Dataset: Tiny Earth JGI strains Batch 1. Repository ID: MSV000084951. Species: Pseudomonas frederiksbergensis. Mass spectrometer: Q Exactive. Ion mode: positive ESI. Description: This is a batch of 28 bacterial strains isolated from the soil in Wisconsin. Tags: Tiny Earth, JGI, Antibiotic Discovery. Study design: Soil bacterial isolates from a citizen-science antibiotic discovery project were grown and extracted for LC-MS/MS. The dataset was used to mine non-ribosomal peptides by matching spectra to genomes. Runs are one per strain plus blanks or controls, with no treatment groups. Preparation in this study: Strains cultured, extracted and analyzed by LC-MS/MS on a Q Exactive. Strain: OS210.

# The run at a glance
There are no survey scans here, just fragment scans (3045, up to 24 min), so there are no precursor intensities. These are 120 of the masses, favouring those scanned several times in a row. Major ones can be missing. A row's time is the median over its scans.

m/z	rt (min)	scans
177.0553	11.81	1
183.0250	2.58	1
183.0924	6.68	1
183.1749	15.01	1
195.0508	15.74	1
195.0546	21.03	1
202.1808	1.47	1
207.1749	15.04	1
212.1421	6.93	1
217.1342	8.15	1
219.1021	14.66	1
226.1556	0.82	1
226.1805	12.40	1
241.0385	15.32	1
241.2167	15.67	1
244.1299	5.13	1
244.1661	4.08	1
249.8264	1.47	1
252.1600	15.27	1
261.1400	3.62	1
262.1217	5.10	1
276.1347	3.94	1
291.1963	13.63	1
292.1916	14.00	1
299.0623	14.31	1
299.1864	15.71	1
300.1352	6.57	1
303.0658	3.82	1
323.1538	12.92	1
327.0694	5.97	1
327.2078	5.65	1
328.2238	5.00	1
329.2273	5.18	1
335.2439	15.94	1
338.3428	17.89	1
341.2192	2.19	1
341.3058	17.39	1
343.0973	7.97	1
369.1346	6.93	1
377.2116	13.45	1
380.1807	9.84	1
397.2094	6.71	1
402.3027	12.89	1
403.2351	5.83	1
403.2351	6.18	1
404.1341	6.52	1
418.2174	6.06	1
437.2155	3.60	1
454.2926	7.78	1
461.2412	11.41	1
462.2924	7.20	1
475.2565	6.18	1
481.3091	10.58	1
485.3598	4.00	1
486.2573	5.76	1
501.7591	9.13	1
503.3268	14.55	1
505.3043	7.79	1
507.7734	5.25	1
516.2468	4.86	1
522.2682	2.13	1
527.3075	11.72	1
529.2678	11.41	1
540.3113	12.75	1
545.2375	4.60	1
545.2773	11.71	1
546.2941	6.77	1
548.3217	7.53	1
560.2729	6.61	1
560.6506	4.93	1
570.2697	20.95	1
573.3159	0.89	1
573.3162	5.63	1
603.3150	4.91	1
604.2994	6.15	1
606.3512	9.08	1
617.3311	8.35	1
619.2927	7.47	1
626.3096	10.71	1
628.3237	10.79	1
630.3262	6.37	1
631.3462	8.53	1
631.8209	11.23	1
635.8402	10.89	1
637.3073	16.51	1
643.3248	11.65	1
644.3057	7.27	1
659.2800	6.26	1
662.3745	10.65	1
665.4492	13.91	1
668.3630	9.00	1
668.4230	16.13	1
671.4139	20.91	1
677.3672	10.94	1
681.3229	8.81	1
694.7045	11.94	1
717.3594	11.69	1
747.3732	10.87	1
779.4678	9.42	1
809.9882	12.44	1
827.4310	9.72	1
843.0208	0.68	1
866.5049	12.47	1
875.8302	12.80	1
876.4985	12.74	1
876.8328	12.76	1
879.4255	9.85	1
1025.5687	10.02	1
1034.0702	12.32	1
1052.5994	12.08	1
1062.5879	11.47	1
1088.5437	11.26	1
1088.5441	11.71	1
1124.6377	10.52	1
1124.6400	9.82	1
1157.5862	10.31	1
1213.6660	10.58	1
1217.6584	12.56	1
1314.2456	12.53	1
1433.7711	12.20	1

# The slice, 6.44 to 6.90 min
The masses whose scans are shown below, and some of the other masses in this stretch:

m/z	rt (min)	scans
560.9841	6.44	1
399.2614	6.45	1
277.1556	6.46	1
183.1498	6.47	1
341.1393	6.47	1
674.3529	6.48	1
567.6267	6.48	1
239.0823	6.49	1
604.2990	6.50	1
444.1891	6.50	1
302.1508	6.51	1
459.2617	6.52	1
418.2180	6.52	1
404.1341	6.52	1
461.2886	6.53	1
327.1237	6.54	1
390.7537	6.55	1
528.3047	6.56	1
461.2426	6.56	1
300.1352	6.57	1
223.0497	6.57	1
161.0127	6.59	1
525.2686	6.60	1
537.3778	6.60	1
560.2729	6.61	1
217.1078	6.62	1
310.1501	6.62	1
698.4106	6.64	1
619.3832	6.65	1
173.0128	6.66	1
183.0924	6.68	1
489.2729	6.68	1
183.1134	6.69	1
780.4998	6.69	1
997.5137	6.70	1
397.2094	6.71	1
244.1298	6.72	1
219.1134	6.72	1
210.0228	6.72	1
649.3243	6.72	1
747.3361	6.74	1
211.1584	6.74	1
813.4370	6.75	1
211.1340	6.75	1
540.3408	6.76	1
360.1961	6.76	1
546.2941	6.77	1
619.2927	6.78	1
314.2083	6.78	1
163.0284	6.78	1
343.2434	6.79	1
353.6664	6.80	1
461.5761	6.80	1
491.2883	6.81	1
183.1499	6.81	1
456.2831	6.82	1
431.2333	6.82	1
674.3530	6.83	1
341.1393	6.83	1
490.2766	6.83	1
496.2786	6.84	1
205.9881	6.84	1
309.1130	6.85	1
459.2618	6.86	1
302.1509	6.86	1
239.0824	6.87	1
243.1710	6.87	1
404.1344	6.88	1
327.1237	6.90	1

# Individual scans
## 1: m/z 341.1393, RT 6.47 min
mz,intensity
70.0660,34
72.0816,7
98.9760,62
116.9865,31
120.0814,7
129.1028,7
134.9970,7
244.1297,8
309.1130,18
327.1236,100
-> Losses from the precursor: CH4O to 309.1130. Small ions: 129.1028 C6H13N2O+, 120.0814 C8H10N+.

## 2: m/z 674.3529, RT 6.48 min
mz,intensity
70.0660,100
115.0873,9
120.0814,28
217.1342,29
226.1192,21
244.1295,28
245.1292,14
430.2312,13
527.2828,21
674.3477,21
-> [M+H]+ of C32H47N7O9; a weak lead is CC(C)C(NC(=O)C(CO)NC(=O)C(CCC(N)=O)NC(=O)C1CCCN1C(=O)C1CCCN1C(=O)C(N)Cc1ccccc1)C(=O)O or something close to it. Class: Polypeptides.
Annotated peaks: 674.3477 precursor; 527.2828 C23H39N6O8+; 430.2312 C18H32N5O7+; 245.1292 C14H17N2O2+; 244.1295 C10H18N3O4+; 226.1192 C10H16N3O3+; 217.1342 C13H17N2O+; 120.0814 C8H10N+; 115.0873 C5H11N2O+; 70.0660 C4H8N+

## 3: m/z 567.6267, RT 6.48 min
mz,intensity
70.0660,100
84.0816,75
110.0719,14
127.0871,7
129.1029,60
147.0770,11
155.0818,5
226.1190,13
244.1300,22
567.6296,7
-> Small ions: 155.0818 C7H11N2O2+, 147.0770 C5H11N2O3+, 129.1029 C6H13N2O+, 127.0871 C6H11N2O+, 110.0719 C5H8N3+, 84.0816 C5H10N+. Often a marker: 84.0816 (lysine or pipecolate immonium); isomers are possible.

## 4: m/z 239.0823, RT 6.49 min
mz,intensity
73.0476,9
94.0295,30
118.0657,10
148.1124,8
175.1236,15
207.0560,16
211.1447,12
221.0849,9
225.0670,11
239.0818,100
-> Tentative composition C14H11N2O2+. This spectrum alone may not be enough to confirm it.
Ranked candidates for C14H10N2O2 [M+H]+: 17% 3-benzylpyrrolo[1,2-a]pyrazine-1,4-dione, O=C1N=C(Cc2ccccc2)C(=O)n2cccc21; 83% none of these
Annotated peaks: 239.0818 precursor; 225.0670 C13H9N2O2+; 207.0560 C13H7N2O+; 118.0657 C8H8N+; 94.0295 C5H4NO+

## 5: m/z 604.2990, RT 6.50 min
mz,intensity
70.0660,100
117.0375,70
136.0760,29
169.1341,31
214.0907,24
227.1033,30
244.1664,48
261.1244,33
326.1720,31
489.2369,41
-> C29H42N5O9+; most likely C29H41N5O9 as [M+H]+. No structure assigned.
Ranked candidates for C29H41N5O9 [M+H]+: 49% beta-casochemotide-1, CC(C)C(NC(=O)C1CCCN1C(=O)C(N)Cc1ccc(O)cc1)C(=O)NC(CCC(=O)O)C(=O)N1CCCC1C(=O)O; 51% none of these
Annotated peaks: 489.2369 C24H33N4O7+; 326.1720 C15H24N3O5+; 261.1244 C14H17N2O3+; 244.1664 C11H22N3O3+; 227.1033 C10H15N2O4+; 169.1341 C9H17N2O+; 136.0760 C8H10NO+; 70.0660 C4H8N+

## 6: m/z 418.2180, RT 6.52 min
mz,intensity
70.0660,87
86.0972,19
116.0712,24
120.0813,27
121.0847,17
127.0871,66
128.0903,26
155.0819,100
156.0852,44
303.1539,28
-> C21H29N4O5+; most likely C21H28N4O5 as [M+H]+. No structure assigned. The selected precursor is its M+1 isotope peak.

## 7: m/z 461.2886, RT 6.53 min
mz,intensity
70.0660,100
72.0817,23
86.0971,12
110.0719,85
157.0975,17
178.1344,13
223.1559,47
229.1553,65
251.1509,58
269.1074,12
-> Tentative composition C23H37N6O4+. This ion alone may not settle the call.
Annotated peaks: 251.1509 C12H19N4O2+; 229.1553 C11H21N2O3+; 223.1559 C11H19N4O+; 178.1344 C10H16N3+; 157.0975 C7H13N2O2+; 110.0719 C5H8N3+; 86.0971 C5H12N+; 72.0817 C4H10N+; 70.0660 C4H8N+

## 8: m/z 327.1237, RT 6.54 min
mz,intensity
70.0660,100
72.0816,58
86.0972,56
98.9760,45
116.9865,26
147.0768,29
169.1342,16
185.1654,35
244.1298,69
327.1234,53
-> Small ions: 169.1342 C9H17N2O+, 147.0768 C5H11N2O3+, 86.0972 C5H12N+. Often a marker: 86.0972 (leucine or isoleucine immonium); isomers are possible.

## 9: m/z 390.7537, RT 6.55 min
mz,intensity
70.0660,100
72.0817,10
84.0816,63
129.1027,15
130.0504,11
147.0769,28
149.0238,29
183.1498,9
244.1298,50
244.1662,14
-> Small ions: 147.0769 C5H11N2O3+, 130.0504 C5H8NO3+, 129.1027 C6H13N2O+.

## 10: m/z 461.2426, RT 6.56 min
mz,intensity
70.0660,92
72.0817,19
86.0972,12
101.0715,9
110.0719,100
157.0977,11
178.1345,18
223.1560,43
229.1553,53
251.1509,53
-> Small ions: 157.0977 C7H13N2O2+, 110.0719 C5H8N3+, 101.0715 C4H9N2O+, 86.0972 C5H12N+. Often a marker: 110.0719 (histidine immonium); isomers are possible.

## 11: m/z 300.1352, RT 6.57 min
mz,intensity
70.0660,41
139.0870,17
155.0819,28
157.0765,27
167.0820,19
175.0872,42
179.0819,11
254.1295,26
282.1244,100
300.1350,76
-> [M+H]+ of C16H17N3O3; a weak lead is O=C1C2CC3(O)c4ccccc4NC3N2C(=O)C2CCCN12 or something close to it. Class: Indoles and derivatives.
Annotated peaks: 300.1350 precursor; 282.1244 C16H16N3O2+; 254.1295 C15H16N3O+; 179.0819 C9H11N2O2+; 175.0872 C10H11N2O+; 167.0820 C8H11N2O2+; 157.0765 C10H9N2+; 155.0819 C7H11N2O2+; 139.0870 C7H11N2O+; 70.0660 C4H8N+

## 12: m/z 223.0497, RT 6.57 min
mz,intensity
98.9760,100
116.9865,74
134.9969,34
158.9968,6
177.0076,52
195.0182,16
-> Likely calcium adduct ion: CaC6H15O6+.

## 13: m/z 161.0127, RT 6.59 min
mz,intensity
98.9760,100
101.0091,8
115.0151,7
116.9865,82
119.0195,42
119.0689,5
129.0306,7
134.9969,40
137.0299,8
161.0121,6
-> Likely magnesium adduct ion: MgC4H9O3S+.

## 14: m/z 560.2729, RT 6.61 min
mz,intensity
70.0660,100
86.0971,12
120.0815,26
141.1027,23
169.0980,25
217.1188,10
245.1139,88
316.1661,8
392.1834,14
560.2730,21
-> [M+H]+ of C27H37N5O8; a weak lead is CC(N)C(=O)N1CCCC1C(=O)NC(Cc1ccccc1)C(=O)N1CCCC1C(=O)NC(CCC(=O)O)C(=O)O or something close to it. Class: Polypeptides.
Annotated peaks: 560.2730 precursor; 392.1834 C19H26N3O6+; 316.1661 C17H22N3O3+; 245.1139 C10H17N2O5+; 217.1188 C9H17N2O4+; 169.0980 C8H13N2O2+; 141.1027 C7H13N2O+; 120.0815 C8H10N+; 86.0971 C5H12N+; 70.0660 C4H8N+

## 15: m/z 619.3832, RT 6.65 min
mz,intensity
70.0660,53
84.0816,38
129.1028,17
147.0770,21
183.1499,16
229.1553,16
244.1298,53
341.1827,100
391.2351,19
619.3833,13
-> Small ions: 147.0770 C5H11N2O3+, 129.1028 C6H13N2O+, 84.0816 C5H10N+. Often a marker: 84.0816 (lysine or pipecolate immonium); isomers are possible.

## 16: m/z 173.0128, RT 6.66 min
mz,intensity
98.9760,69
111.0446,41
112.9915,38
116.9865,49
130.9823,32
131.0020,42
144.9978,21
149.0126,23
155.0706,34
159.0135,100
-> Likely calcium adduct ion: CaC5H9O4+.

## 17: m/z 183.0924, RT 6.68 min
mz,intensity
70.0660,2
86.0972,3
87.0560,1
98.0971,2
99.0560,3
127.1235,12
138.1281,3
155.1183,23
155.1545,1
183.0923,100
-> No confident match or formula.

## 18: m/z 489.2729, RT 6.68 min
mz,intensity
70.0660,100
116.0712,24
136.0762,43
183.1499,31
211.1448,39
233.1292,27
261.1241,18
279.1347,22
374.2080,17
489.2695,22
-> [M+H]+ of C25H36N4O6; a weak lead is CC(C)CC(N)C(=O)N1CCCC1C(=O)NC(Cc1ccc(O)cc1)C(=O)N1CCCC1C(=O)O or something close to it. Class: Polypeptides.
Annotated peaks: 489.2695 precursor; 374.2080 C20H28N3O4+; 279.1347 C14H19N2O4+; 261.1241 C14H17N2O3+; 233.1292 C13H17N2O2+; 211.1448 C11H19N2O2+; 183.1499 C10H19N2O+; 136.0762 C8H10NO+; 116.0712 C5H10NO2+; 70.0660 C4H8N+

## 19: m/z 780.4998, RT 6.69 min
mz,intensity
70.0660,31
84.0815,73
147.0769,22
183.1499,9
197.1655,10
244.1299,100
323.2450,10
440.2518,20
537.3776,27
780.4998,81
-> Small ions: 147.0769 C5H11N2O3+, 84.0815 C5H10N+. Often a marker: 84.0815 (lysine or pipecolate immonium); isomers are possible.

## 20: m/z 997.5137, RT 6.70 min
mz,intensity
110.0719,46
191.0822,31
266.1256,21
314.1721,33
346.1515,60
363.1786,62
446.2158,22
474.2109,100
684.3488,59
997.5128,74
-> Tentative composition C46H69N12O13+.
Annotated peaks: 997.5128 precursor; 314.1721 C14H24N3O5+; 266.1256 C11H16N5O3+; 191.0822 C10H11N2O2+; 110.0719 C5H8N3+

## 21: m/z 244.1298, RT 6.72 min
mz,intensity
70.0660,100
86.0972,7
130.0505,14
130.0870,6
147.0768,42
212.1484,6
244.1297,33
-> [M+H]+ of C10H17N3O4; probably Pro-Gln, NC(=O)CCC(NC(=O)C1CCCN1)C(=O)O or a near isomer. Class: Carboxylic acids and derivatives.
Ranked candidates for C10H17N3O4 [M+H]+: 41% Pro-Gln, NC(=O)CCC(NC(=O)C1CCCN1)C(=O)O; 59% none of these
Annotated peaks: 244.1297 precursor; 147.0768 C5H11N2O3+; 130.0870 C6H12NO2+; 130.0505 C5H8NO3+; 86.0972 C5H12N+; 70.0660 C4H8N+

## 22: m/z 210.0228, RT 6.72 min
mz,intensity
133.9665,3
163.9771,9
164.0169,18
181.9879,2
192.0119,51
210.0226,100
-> Tentative composition C9H8NO3S+.
Annotated peaks: 210.0226 precursor; 192.0119 C9H6NO2S+; 164.0169 C8H6NOS+

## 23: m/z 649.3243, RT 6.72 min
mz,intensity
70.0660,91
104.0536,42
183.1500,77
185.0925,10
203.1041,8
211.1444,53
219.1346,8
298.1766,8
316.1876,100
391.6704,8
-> C27H49N6O10S+; most likely C27H48N6O10S as [M+H]+. No structure assigned. Class: Carboxylic acids and derivatives.
Annotated peaks: 316.1876 C14H26N3O5+; 298.1766 C14H24N3O4+; 219.1346 C9H19N2O4+; 211.1444 C11H19N2O2+; 185.0925 C8H13N2O3+; 183.1500 C10H19N2O+; 104.0536 C4H10NS+; 70.0660 C4H8N+

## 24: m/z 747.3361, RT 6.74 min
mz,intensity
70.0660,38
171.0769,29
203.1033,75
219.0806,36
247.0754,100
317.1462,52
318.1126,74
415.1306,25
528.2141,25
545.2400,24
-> C30H51N8O12S+; most likely C30H50N8O12S as [M+H]+. No structure assigned.
Annotated peaks: 415.1306 C16H23N4O7S+; 318.1126 C12H20N3O5S+; 203.1033 C8H15N2O4+; 171.0769 C7H11N2O3+; 70.0660 C4H8N+

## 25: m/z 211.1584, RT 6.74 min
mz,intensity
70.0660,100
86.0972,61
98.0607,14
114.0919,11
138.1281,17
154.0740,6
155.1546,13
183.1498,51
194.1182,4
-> Small ions: 138.1281 C9H16N+.

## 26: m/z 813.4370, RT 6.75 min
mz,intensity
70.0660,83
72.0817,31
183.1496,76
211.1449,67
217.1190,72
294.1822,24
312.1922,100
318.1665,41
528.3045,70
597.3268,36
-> C36H61N8O13+; most likely C36H60N8O13 as [M+H]+. No structure assigned. This scan alone may not settle the call.
Annotated peaks: 318.1665 C13H24N3O6+; 312.1922 C15H26N3O4+; 294.1822 C15H24N3O3+; 217.1190 C9H17N2O4+; 211.1449 C11H19N2O2+; 183.1496 C10H19N2O+; 72.0817 C4H10N+; 70.0660 C4H8N+

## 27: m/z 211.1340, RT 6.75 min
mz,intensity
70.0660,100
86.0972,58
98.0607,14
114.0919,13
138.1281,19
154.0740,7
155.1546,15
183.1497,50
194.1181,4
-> Small ions: 86.0972 C5H12N+. Often a marker: 86.0972 (leucine or isoleucine immonium); isomers are possible.

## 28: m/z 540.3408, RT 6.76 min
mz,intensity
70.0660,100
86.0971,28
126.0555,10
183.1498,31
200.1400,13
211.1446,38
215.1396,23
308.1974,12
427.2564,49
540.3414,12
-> [M+H]+ of C26H45N5O7; a weak lead is CCC(C)C(N)C(=O)N1CCCC1C(=O)N1CCCC1C(=O)NC(CC(C)C)C(=O)NC(C(=O)O)C(C)O or something close to it. Class: Polypeptides.
Ranked candidates for C26H45N5O7 [M+H]+: 28% CCC(C)C(N)C(=O)N1CCCC1C(=O)N1CCCC1C(=O)NC(CC(C)C)C(=O)NC(C(=O)O)C(C)O; 3% CCC(C)C(N)C(=O)N1CCCC1C(=O)N1CCCC1C(=O)NC(C(=O)NC(C(=O)O)C(C)O)C(C)CC (in silico); 3% CC(C)CC(N)C(=O)N1CCCC1C(=O)N1CCCC1C(=O)NC(CC(C)C)C(=O)NC(C(=O)O)C(C)O (in silico); 66% none of these
Annotated peaks: 540.3414 precursor; 427.2564 C20H35N4O6+; 308.1974 C16H26N3O3+; 215.1396 C10H19N2O3+; 211.1446 C11H19N2O2+; 200.1400 C9H18N3O2+; 183.1498 C10H19N2O+; 126.0555 C6H8NO2+; 86.0971 C5H12N+; 70.0660 C4H8N+

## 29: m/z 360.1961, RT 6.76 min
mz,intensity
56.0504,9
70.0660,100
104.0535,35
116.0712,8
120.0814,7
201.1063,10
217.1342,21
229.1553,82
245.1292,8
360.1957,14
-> C16H30N3O4S+; most likely C16H29N3O4S as [M+H]+. No structure assigned. Class: Carboxylic acids and derivatives.
Ranked candidates for C16H29N3O4S [M+H]+: 20% Met-Pro-Leu, CSCCC(N)C(=O)N1CCCC1C(=O)NC(CC(C)C)C(=O)O; 17% Met-Pro-Ile, CCC(C)C(NC(=O)C1CCCN1C(=O)C(N)CCSC)C(=O)O; 63% none of these
Annotated peaks: 360.1957 precursor; 245.1292 C14H17N2O2+; 229.1553 C11H21N2O3+; 217.1342 C13H17N2O+; 201.1063 C9H17N2OS+; 120.0814 C8H10N+; 116.0712 C5H10NO2+; 104.0535 C4H10NS+; 70.0660 C4H8N+; 56.0504 C3H6N+

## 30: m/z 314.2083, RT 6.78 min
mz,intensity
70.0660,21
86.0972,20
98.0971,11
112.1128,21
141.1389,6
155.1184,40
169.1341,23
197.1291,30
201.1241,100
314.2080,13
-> C15H28N3O4+; most likely C15H27N3O4 as [M+H]+. No structure assigned. Class: Carboxylic acids and derivatives.
Annotated peaks: 314.2080 precursor; 201.1241 C9H17N2O3+; 197.1291 C10H17N2O2+; 169.1341 C9H17N2O+; 155.1184 C8H15N2O+; 141.1389 C8H17N2+; 112.1128 C7H14N+; 98.0971 C6H12N+; 86.0972 C5H12N+; 70.0660 C4H8N+

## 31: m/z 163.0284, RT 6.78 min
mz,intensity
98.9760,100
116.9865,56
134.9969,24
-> Likely inorganic or metal-containing ion.

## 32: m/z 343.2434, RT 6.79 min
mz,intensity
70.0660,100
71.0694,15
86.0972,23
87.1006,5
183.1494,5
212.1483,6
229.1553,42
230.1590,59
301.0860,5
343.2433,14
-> [M+H]+ of C17H31N3O4; probably diprotin A, CCC(C)C(N)C(=O)N1CCCC1C(=O)NC(C(=O)O)C(C)CC or a near isomer. The selected precursor is its M+1 isotope peak.

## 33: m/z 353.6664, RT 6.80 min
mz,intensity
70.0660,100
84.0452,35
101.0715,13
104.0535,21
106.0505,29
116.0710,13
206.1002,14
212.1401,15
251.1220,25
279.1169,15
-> Small ions: 116.0710 C5H10NO2+, 106.0505 C3H8NO3+, 101.0715 C4H9N2O+, 84.0452 C4H6NO+. Often a marker: 84.0452 (glutamate or glutamine fragment); isomers are possible.

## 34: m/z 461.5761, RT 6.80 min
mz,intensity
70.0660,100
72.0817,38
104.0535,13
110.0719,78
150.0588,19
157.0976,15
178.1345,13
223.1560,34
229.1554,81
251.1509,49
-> Small ions: 157.0976 C7H13N2O2+, 110.0719 C5H8N3+. Often a marker: 110.0719 (histidine immonium); isomers are possible.

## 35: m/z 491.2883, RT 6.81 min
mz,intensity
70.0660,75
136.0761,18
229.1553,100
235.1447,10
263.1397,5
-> Tentative composition C25H39N4O6+.
Annotated peaks: 263.1397 C14H19N2O3+; 235.1447 C13H19N2O2+; 229.1553 C11H21N2O3+; 136.0761 C8H10NO+; 70.0660 C4H8N+

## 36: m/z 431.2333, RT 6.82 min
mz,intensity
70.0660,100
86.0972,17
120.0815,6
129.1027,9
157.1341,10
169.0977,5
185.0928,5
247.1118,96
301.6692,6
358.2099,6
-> C19H35N4O5S+; most likely C19H34N4O5S as [M+H]+. No structure assigned. Class: Polypeptides.
Ranked candidates for C19H34N4O5S [M+H]+: 26% CCC(C)C(NC(=O)C(C)N)C(=O)N1CCCC1C(=O)NC(CCSC)C(=O)O; 16% CSCCC(NC(=O)C1CCCN1C(=O)C(CC(C)C)NC(=O)C(C)N)C(=O)O; 58% none of these
Annotated peaks: 247.1118 C10H19N2O3S+; 185.0928 C8H13N2O3+; 169.0977 C8H13N2O2+; 157.1341 C8H17N2O+; 129.1027 C6H13N2O+; 120.0815 C8H10N+; 86.0972 C5H12N+; 70.0660 C4H8N+

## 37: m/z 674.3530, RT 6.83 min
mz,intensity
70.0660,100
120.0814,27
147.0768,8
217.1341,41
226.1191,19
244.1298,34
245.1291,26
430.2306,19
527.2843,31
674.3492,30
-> [M+H]+ of C32H47N7O9; a weak lead is CC(C)C(NC(=O)C(CO)NC(=O)C(CCC(N)=O)NC(=O)C1CCCN1C(=O)C1CCCN1C(=O)C(N)Cc1ccccc1)C(=O)O or something close to it. Class: Polypeptides.
Ranked candidates for C32H47N7O9 [M+H]+: 19% CC(C)C(NC(=O)C(CO)NC(=O)C(CCC(N)=O)NC(=O)C1CCCN1C(=O)C1CCCN1C(=O)C(N)Cc1ccccc1)C(=O)O; 5% CC(N)C(=O)NC(C(=O)N1CCCC1C(=O)NC(Cc1ccc(O)cc1)C(=O)N1CCCC1C(=O)NC(CCC(N)=O)C(=O)O)C(C)C; 4% CC(C)C(NC(=O)C1CCCN1C(=O)C(N)Cc1ccccc1)C(=O)NC(CO)C(=O)N1CCCC1C(=O)NC(CCC(N)=O)C(=O)O (in silico); 72% none of these
Annotated peaks: 674.3492 precursor; 527.2843 C23H39N6O8+; 430.2306 C18H32N5O7+; 245.1291 C14H17N2O2+; 244.1298 C10H18N3O4+; 226.1191 C10H16N3O3+; 217.1341 C13H17N2O+; 147.0768 C5H11N2O3+; 120.0814 C8H10N+; 70.0660 C4H8N+

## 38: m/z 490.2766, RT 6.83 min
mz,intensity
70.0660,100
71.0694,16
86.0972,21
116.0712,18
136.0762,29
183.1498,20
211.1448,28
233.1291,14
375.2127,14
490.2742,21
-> Small ions: 136.0762 C8H10NO+, 116.0712 C5H10NO2+, 86.0972 C5H12N+. Often a marker: 136.0762 (tyrosine immonium), 86.0972 (leucine or isoleucine immonium); isomers are possible.

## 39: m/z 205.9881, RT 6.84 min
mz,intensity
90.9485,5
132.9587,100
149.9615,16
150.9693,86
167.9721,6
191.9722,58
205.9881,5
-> Likely inorganic or metal-containing ion.

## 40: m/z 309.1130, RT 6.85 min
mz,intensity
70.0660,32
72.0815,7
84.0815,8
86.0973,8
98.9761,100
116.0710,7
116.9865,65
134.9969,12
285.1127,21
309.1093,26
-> Small ions: 116.0710 C5H10NO2+, 84.0815 C5H10N+, 72.0815 C4H10N+.

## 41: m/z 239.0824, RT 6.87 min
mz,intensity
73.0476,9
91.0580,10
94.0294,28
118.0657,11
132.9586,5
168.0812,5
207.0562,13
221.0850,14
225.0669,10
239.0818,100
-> Losses from the precursor: CH4O to 207.0562. Small ions: 118.0657 C8H8N+, 94.0294 C5H4NO+.

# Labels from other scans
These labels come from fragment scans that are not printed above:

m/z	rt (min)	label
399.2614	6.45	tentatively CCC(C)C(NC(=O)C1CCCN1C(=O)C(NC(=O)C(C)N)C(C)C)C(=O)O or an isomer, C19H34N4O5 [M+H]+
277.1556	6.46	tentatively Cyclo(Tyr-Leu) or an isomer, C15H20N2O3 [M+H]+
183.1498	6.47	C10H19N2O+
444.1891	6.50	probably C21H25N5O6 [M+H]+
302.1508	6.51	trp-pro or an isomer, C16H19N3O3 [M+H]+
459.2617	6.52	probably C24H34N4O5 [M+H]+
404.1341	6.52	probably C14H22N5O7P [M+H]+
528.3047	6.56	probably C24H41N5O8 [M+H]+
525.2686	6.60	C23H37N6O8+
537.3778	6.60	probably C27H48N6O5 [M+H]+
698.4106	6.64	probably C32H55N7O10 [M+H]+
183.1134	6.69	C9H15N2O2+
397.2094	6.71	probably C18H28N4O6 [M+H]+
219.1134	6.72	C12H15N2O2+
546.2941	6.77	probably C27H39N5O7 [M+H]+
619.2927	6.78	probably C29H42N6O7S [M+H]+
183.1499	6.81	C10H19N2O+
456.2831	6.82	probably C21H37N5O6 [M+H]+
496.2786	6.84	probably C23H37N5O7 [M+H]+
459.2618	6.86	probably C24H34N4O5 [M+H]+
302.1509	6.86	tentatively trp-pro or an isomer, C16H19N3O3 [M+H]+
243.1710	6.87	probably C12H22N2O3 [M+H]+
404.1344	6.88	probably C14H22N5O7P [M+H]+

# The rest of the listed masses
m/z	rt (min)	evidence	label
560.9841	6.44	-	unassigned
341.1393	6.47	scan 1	unassigned
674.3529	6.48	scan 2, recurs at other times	tentatively CC(C)C(NC(=O)C(CO)NC(=O)C(CCC(N)=O)NC(=O)C1CCCN1C(=O)C1CCCN1C(=O)C(N)Cc1ccccc1)C(=O)O or an isomer, C32H47N7O9 [M+H]+ (perhaps background, or a peak's tail)
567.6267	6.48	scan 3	unassigned
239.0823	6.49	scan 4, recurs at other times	tentatively C14H11N2O2+ (perhaps background, or a peak's tail)
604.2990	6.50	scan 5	probably C29H41N5O9 [M+H]+
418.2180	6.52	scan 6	perhaps an isotope peak of C21H29N4O5+
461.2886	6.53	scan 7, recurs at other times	tentatively C23H37N6O4+ (perhaps background, or a peak's tail)
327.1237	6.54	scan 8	unassigned
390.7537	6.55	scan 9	unassigned
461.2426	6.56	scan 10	unassigned
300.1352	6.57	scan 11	tentatively O=C1C2CC3(O)c4ccccc4NC3N2C(=O)C2CCCN12 or an isomer, C16H17N3O3 [M+H]+
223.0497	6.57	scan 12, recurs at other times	probably a calcium adduct ion (perhaps background, or a peak's tail)
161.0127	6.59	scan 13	probably a magnesium adduct ion
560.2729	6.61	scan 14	tentatively CC(N)C(=O)N1CCCC1C(=O)NC(Cc1ccccc1)C(=O)N1CCCC1C(=O)NC(CCC(=O)O)C(=O)O or an isomer, C27H37N5O8 [M+H]+
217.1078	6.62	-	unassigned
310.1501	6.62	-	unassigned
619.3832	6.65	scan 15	unassigned
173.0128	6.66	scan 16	probably a calcium adduct ion
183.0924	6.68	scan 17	unassigned
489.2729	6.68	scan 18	tentatively CC(C)CC(N)C(=O)N1CCCC1C(=O)NC(Cc1ccc(O)cc1)C(=O)N1CCCC1C(=O)O or an isomer, C25H36N4O6 [M+H]+
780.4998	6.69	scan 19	unassigned
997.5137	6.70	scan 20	tentatively C46H69N12O13+
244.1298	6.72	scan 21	likely Pro-Gln or an isomer, C10H17N3O4 [M+H]+
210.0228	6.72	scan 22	tentatively C9H8NO3S+
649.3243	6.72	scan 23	probably C27H48N6O10S [M+H]+
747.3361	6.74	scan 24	probably C30H50N8O12S [M+H]+
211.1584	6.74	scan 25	unassigned
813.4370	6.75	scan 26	probably C36H60N8O13 [M+H]+
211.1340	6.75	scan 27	unassigned
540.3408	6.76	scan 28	tentatively CCC(C)C(N)C(=O)N1CCCC1C(=O)N1CCCC1C(=O)NC(CC(C)C)C(=O)NC(C(=O)O)C(C)O or an isomer, C26H45N5O7 [M+H]+
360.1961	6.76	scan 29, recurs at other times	probably C16H29N3O4S [M+H]+ (perhaps background, or a peak's tail)
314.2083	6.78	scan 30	probably C15H27N3O4 [M+H]+
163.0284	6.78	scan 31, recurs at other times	probably an inorganic or metal-containing ion (perhaps background, or a peak's tail)
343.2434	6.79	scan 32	perhaps an isotope peak of C17H32N3O4+
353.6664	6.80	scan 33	unassigned
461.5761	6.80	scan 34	unassigned
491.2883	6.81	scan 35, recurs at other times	tentatively C25H39N4O6+ (perhaps background, or a peak's tail)
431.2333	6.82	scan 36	probably C19H34N4O5S [M+H]+
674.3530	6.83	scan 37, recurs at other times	tentatively CC(C)C(NC(=O)C(CO)NC(=O)C(CCC(N)=O)NC(=O)C1CCCN1C(=O)C1CCCN1C(=O)C(N)Cc1ccccc1)C(=O)O or an isomer, C32H47N7O9 [M+H]+ (perhaps background, or a peak's tail)
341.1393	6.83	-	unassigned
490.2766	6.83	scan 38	unassigned
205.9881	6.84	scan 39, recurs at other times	probably an inorganic or metal-containing ion (perhaps background, or a peak's tail)
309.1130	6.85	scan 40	unassigned
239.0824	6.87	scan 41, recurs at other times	unassigned (perhaps background, or a peak's tail)
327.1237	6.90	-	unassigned